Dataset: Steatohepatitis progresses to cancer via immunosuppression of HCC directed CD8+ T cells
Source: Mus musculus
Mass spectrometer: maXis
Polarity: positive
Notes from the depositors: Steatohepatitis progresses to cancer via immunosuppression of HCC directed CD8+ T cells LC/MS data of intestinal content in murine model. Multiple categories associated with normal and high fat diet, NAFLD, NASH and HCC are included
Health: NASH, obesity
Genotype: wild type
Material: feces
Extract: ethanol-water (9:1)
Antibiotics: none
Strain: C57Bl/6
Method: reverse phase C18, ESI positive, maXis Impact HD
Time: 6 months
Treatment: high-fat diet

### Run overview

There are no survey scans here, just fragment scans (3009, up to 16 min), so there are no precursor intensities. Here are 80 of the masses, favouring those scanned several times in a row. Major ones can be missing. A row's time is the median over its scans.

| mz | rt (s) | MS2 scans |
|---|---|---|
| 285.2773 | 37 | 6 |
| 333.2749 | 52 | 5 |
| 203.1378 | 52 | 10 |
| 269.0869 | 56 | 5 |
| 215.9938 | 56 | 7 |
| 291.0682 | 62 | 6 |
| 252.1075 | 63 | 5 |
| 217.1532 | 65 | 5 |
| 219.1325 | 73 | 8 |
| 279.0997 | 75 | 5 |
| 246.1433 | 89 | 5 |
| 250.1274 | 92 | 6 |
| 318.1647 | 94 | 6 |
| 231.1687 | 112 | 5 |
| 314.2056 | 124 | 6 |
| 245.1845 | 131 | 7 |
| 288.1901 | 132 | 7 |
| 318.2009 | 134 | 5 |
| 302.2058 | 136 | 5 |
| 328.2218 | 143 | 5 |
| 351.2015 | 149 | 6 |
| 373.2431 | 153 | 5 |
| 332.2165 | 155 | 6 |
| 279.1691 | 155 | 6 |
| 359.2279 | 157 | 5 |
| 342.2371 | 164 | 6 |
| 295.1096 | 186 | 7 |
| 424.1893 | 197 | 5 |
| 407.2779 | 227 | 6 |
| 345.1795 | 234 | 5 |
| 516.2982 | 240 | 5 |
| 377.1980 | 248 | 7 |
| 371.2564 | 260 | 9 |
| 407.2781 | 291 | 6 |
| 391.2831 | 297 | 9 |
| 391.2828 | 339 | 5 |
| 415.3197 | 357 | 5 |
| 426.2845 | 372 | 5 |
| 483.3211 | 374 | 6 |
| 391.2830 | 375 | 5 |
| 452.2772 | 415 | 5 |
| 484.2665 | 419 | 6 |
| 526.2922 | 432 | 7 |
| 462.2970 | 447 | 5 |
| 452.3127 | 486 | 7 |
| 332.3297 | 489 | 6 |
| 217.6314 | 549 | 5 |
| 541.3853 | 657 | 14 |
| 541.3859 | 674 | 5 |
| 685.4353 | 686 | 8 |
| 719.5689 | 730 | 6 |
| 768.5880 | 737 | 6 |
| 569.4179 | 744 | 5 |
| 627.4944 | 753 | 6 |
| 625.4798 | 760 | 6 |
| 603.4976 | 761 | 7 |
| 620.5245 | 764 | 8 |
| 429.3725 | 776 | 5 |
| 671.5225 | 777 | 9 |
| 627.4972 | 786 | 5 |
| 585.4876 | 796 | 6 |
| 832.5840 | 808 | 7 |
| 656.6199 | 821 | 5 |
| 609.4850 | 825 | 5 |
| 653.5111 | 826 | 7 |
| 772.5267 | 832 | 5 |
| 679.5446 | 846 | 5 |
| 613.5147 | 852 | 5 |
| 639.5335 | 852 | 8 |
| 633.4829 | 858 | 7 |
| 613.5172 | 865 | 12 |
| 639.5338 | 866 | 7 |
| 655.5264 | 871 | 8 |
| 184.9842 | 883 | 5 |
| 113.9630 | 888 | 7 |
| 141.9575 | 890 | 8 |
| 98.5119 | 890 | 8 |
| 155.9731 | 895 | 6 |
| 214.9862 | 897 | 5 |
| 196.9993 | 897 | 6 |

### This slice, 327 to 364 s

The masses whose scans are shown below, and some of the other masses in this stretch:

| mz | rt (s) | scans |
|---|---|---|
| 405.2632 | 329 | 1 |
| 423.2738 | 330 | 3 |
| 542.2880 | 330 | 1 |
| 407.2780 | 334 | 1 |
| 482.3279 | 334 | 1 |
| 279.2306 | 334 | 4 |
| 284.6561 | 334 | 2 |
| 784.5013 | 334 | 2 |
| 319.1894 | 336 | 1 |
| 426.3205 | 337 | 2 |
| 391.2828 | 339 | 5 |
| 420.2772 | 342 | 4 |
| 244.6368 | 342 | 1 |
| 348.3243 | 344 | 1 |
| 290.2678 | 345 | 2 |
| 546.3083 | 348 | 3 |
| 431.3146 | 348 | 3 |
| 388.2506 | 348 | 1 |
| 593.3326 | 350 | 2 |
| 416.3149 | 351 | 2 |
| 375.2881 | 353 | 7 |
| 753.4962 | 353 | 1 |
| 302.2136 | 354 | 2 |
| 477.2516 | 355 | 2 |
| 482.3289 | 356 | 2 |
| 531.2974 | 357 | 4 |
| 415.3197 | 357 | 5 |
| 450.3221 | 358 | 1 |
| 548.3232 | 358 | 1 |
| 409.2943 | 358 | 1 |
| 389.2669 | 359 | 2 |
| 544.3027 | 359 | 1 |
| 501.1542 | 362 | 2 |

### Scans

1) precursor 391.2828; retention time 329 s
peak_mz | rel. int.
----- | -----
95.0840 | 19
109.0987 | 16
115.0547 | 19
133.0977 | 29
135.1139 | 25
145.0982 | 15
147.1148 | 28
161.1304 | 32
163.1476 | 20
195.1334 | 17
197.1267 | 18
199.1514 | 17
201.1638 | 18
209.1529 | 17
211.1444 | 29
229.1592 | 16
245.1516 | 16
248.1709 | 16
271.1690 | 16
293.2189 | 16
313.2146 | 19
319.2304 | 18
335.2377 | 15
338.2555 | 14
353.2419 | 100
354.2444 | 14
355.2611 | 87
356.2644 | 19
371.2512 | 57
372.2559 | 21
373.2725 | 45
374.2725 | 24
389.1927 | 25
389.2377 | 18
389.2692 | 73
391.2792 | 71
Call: The ion is C24H39O4+. Much of the strong signal is not assigned to this ion.

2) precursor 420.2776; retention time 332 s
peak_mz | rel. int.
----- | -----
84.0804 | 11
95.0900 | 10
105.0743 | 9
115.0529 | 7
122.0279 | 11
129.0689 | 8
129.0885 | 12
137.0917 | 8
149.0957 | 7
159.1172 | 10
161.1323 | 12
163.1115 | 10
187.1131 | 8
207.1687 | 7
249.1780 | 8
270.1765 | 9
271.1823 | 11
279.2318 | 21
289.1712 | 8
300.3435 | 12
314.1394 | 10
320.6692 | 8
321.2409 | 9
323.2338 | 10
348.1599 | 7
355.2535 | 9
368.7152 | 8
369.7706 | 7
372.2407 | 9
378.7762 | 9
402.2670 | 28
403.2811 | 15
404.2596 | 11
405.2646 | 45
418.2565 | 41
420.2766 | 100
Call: Best ion formula, uncertain: C21H42NO5S+. A better scan would help confirm this.

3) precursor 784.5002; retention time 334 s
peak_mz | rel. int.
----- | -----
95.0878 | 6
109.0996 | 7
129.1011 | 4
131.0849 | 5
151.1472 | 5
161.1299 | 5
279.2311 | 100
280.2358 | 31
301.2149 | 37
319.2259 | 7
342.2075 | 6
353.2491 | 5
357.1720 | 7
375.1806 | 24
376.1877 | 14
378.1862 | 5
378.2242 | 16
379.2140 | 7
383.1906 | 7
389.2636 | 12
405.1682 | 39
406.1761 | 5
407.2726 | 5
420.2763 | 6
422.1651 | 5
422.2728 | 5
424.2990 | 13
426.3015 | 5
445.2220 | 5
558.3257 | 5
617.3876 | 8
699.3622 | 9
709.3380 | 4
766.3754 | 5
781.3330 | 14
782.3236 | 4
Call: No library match. Formula: undetermined. By mass alone: 151.1472 C11H19+, 131.0849 C10H11+.

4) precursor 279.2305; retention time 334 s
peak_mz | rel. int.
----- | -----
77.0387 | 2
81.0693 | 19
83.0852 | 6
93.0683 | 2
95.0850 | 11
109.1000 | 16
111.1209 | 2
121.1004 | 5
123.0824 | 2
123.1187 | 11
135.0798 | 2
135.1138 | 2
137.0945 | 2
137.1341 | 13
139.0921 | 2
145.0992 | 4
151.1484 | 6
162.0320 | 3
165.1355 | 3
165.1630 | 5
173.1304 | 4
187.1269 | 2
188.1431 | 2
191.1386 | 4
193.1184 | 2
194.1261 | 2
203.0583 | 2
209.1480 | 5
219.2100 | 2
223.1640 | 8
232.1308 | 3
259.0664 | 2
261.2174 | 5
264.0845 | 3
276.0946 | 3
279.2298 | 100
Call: The ion is C18H31O2+.

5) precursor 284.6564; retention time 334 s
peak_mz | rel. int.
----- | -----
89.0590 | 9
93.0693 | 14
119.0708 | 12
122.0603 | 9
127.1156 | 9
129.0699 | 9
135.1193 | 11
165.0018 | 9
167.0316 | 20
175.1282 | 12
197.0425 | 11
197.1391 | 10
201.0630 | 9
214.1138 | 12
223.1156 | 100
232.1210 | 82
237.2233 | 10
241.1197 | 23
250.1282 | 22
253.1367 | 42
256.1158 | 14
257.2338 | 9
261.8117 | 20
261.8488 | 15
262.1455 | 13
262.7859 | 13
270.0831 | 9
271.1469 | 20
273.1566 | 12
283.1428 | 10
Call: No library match. Formula: undetermined.

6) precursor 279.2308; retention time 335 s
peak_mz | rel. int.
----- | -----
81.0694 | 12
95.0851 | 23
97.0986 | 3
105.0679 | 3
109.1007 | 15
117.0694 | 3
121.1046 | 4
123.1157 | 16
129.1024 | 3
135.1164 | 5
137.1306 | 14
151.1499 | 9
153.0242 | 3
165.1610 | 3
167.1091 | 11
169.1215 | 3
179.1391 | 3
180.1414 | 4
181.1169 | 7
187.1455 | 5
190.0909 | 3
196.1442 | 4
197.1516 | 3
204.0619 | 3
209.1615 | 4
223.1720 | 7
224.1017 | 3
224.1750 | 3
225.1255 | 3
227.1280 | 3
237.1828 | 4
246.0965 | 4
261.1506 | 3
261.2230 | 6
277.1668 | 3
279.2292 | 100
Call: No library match. Ranked ion formulas (unconfirmed): C18H31O2+, score 0.70. The first would be C18H30O2 as [M+H]+. Neutral losses: C3H6 to 237.1828. By mass alone: 135.1164 C10H15+, 123.1157 C9H15+, 109.1007 C8H13+, 95.0851 C7H11+, 81.0694 C6H9+.

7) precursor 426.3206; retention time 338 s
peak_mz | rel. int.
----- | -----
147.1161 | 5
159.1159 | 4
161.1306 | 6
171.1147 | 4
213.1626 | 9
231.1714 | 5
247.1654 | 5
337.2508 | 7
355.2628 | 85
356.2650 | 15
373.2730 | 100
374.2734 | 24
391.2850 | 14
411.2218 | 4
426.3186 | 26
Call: [M+NH4]+, C24H40O5, CC(CCC(=O)O)C1CCC2C3C(O)CC4CC(O)CCC4(C)C3CC(O)C12C, cholic acid [level 2]

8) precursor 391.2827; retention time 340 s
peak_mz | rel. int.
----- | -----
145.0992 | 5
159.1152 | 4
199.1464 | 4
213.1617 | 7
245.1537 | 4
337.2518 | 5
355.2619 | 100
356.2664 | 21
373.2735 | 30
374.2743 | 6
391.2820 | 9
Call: Elutes with scan 7, and the two masses fit one molecule, C24H40O5, as [M+NH4]+ there and [M+H-H2O]+ here. So this ion is probably C24H39O4+.

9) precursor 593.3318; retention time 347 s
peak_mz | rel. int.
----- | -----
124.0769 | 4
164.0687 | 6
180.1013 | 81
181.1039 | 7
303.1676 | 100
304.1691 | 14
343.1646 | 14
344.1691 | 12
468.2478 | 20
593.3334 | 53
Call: Ion C33H45N4O6+, likely [M+H]+ of C33H44N4O6; structure open. Estimated probability 0.97. Class: Tetrapyrroles and derivatives.
Ranked candidates for C33H44N4O6 [M+H]+:
- Urobilinogen, CCC1=C(C)C(Cc2[nH]c(Cc3[nH]c(CC4NC(=O)C(C)=C4CC)c(C)c3CCC(=O)O)c(CCC(=O)O)c2C)NC1=O (0.47)
- CCC1=C(C)C(Cc2[nH]c(Cc3[nH]c(CC4NC(=O)C(CC)=C4C)c(C)c3CCC(=O)O)c(CCC(=O)O)c2C)NC1=O (0.14)
- none of these (0.39)

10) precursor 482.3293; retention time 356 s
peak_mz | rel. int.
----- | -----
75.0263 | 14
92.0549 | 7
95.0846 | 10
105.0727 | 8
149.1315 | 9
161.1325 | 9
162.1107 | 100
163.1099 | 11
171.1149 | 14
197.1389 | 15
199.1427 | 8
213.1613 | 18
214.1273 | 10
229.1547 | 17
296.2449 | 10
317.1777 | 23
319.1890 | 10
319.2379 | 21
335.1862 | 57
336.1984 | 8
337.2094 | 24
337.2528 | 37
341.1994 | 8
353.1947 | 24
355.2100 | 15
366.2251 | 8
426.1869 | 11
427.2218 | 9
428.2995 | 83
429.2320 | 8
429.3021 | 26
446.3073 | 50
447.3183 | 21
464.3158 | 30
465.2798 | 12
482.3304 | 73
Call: [M+H]+ of C27H47NO4S; a weak lead is CSCCNC(=O)CCC(C)C1CCC2C3C(O)CC4CC(O)CCC4(C)C3CC(O)C12C or something close to it. A better scan would help confirm this. Estimated probability 0.52.
Ranked candidates for C27H47NO4S [M+H]+:
- CSCCNC(=O)CCC(C)C1CCC2C3C(O)CC4CC(O)CCC4(C)C3CC(O)C12C (0.37)
- CSCCNC(=O)CCC(C)C1CCC2C3C(O)C(O)C4CC(O)CCC4(C)C3CCC12C (0.11)
- none of these (0.52)

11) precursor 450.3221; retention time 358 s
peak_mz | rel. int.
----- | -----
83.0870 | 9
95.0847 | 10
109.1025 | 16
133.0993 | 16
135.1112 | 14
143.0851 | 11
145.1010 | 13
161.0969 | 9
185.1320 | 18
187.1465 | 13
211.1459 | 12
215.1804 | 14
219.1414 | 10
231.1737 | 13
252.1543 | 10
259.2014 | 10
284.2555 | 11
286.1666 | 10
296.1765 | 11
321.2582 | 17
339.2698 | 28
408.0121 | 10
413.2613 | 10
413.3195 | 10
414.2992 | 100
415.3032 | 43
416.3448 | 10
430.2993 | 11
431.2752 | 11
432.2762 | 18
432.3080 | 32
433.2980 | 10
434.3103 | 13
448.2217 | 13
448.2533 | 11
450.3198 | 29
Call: [M+H]+ of C26H43NO5: glycodeoxycholic acid, CC(CCC(=O)NCC(=O)O)C1CCC2C3CCC4CC(O)CCC4(C)C3CC(O)C12C, or an isomer much like it. Estimated probability 0.93. Class: Steroids and steroid derivatives.
Ranked candidates for C26H43NO5 [M+H]+:
- glycodeoxycholic acid, CC(CCC(=O)NCC(=O)O)C1CCC2C3CCC4CC(O)CCC4(C)C3CC(O)C12C (0.46)
- Glycoursodeoxycholic acid, CC(CCC(=O)NCC(=O)O)C1CCC2C3C(O)CC4CC(O)CCC4(C)C3CCC12C (0.06)
- none of these (0.48)

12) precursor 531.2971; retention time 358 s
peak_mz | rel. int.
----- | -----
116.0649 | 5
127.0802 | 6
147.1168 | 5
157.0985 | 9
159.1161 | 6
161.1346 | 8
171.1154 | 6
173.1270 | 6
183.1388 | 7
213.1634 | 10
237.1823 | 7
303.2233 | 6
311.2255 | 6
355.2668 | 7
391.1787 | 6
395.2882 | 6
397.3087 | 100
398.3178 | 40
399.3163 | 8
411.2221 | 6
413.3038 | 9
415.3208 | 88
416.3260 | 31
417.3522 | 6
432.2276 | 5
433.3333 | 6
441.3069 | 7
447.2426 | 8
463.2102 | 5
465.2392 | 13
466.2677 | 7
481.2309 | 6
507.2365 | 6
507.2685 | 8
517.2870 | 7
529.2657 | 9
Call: The ion is C27H47O8S+. Estimated probability 0.98. Class: Steroids and steroid derivatives.

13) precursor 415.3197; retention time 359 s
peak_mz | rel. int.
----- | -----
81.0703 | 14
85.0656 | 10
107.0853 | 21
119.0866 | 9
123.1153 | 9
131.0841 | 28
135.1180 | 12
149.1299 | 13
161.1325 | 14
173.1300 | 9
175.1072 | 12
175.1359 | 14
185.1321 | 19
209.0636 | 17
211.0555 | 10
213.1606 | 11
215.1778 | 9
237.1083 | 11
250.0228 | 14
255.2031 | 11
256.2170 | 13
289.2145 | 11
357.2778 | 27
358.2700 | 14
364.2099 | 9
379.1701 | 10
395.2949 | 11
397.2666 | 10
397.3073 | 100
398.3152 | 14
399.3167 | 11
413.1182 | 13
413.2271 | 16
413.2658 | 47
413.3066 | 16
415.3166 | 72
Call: The ion is C27H43O3+.

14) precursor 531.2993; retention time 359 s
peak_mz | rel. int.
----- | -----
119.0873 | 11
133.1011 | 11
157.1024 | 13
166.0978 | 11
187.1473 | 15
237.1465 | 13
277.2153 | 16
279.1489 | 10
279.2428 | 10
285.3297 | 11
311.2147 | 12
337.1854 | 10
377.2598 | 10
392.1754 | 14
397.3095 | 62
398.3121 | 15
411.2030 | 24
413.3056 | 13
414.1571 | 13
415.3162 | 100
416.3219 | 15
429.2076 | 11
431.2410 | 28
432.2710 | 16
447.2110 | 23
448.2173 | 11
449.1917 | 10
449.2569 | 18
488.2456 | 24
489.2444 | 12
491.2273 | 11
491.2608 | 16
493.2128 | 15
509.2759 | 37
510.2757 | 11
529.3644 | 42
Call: The ion is C27H47O8S+. A better scan would help confirm this. Much of the strong signal is not assigned to this ion.

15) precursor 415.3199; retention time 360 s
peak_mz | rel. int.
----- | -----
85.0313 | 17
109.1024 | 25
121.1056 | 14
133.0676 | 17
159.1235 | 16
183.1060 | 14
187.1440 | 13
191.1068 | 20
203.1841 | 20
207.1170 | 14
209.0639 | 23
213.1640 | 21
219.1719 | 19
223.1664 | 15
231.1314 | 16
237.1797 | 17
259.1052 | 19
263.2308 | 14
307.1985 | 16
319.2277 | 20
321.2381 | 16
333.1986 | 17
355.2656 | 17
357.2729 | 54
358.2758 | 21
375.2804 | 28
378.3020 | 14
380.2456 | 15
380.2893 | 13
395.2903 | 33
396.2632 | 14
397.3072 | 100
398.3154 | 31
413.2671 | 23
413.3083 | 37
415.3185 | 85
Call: The ion is C27H43O3+. Much of the strong signal is not assigned to this ion.

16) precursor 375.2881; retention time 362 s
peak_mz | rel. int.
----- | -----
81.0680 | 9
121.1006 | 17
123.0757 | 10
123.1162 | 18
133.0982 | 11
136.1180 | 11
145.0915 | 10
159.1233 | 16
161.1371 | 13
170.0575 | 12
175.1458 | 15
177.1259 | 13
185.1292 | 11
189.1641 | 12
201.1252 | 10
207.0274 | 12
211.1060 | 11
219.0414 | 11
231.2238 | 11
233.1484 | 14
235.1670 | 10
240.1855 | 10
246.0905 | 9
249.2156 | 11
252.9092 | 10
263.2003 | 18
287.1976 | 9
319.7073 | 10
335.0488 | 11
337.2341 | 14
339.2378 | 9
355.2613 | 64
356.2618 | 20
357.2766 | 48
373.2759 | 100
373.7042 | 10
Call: The ion is C24H39O3+.

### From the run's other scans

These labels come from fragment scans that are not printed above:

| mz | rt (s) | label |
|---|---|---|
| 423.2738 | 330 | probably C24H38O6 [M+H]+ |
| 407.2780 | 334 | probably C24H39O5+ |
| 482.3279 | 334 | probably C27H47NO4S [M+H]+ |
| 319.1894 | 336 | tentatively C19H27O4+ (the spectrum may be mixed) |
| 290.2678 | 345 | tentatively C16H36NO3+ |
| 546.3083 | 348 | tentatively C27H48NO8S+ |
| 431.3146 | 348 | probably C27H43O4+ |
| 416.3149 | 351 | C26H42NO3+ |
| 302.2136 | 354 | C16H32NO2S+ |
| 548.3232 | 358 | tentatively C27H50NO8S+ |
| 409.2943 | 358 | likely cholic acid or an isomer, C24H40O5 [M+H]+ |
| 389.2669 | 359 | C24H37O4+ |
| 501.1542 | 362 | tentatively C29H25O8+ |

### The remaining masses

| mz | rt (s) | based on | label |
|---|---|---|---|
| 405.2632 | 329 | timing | probably [M+H-H2O]+ of the molecule that gives 423.2738 (C24H38O6) |
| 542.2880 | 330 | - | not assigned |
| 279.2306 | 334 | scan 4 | probably C18H31O2+ |
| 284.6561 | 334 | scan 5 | not assigned |
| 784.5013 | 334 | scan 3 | not assigned |
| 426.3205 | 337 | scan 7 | putatively cholic acid, C24H40O5 [M+NH4]+ |
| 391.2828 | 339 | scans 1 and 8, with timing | probably [M+H-H2O]+ of the molecule that gives 426.3205 (putatively cholic acid) |
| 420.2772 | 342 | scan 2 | tentatively C21H42NO5S+ |
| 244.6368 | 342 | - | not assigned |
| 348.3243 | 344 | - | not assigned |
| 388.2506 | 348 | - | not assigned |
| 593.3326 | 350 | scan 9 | probably C33H44N4O6 [M+H]+ |
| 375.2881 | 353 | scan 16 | probably C24H39O3+ |
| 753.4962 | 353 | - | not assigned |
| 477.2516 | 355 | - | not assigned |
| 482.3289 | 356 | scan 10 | tentatively CSCCNC(=O)CCC(C)C1CCC2C3C(O)CC4CC(O)CCC4(C)C3CC(O)C12C or an isomer, C27H47NO4S [M+H]+ |
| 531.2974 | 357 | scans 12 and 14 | C27H47O8S+ |
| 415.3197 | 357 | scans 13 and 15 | probably C27H43O3+ |
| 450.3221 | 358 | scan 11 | glycodeoxycholic acid or an isomer, C26H43NO5 [M+H]+ |
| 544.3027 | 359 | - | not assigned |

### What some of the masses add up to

- At 330 s, 2 masses probably come from one molecule, C24H38O6: 423.2738 [M+H]+ and 405.2632 [M+H-H2O]+.
- At 337 s, 2 masses probably come from one molecule, putatively cholic acid (C24H40O5): 426.3205 [M+NH4]+ and 391.2828 [M+H-H2O]+.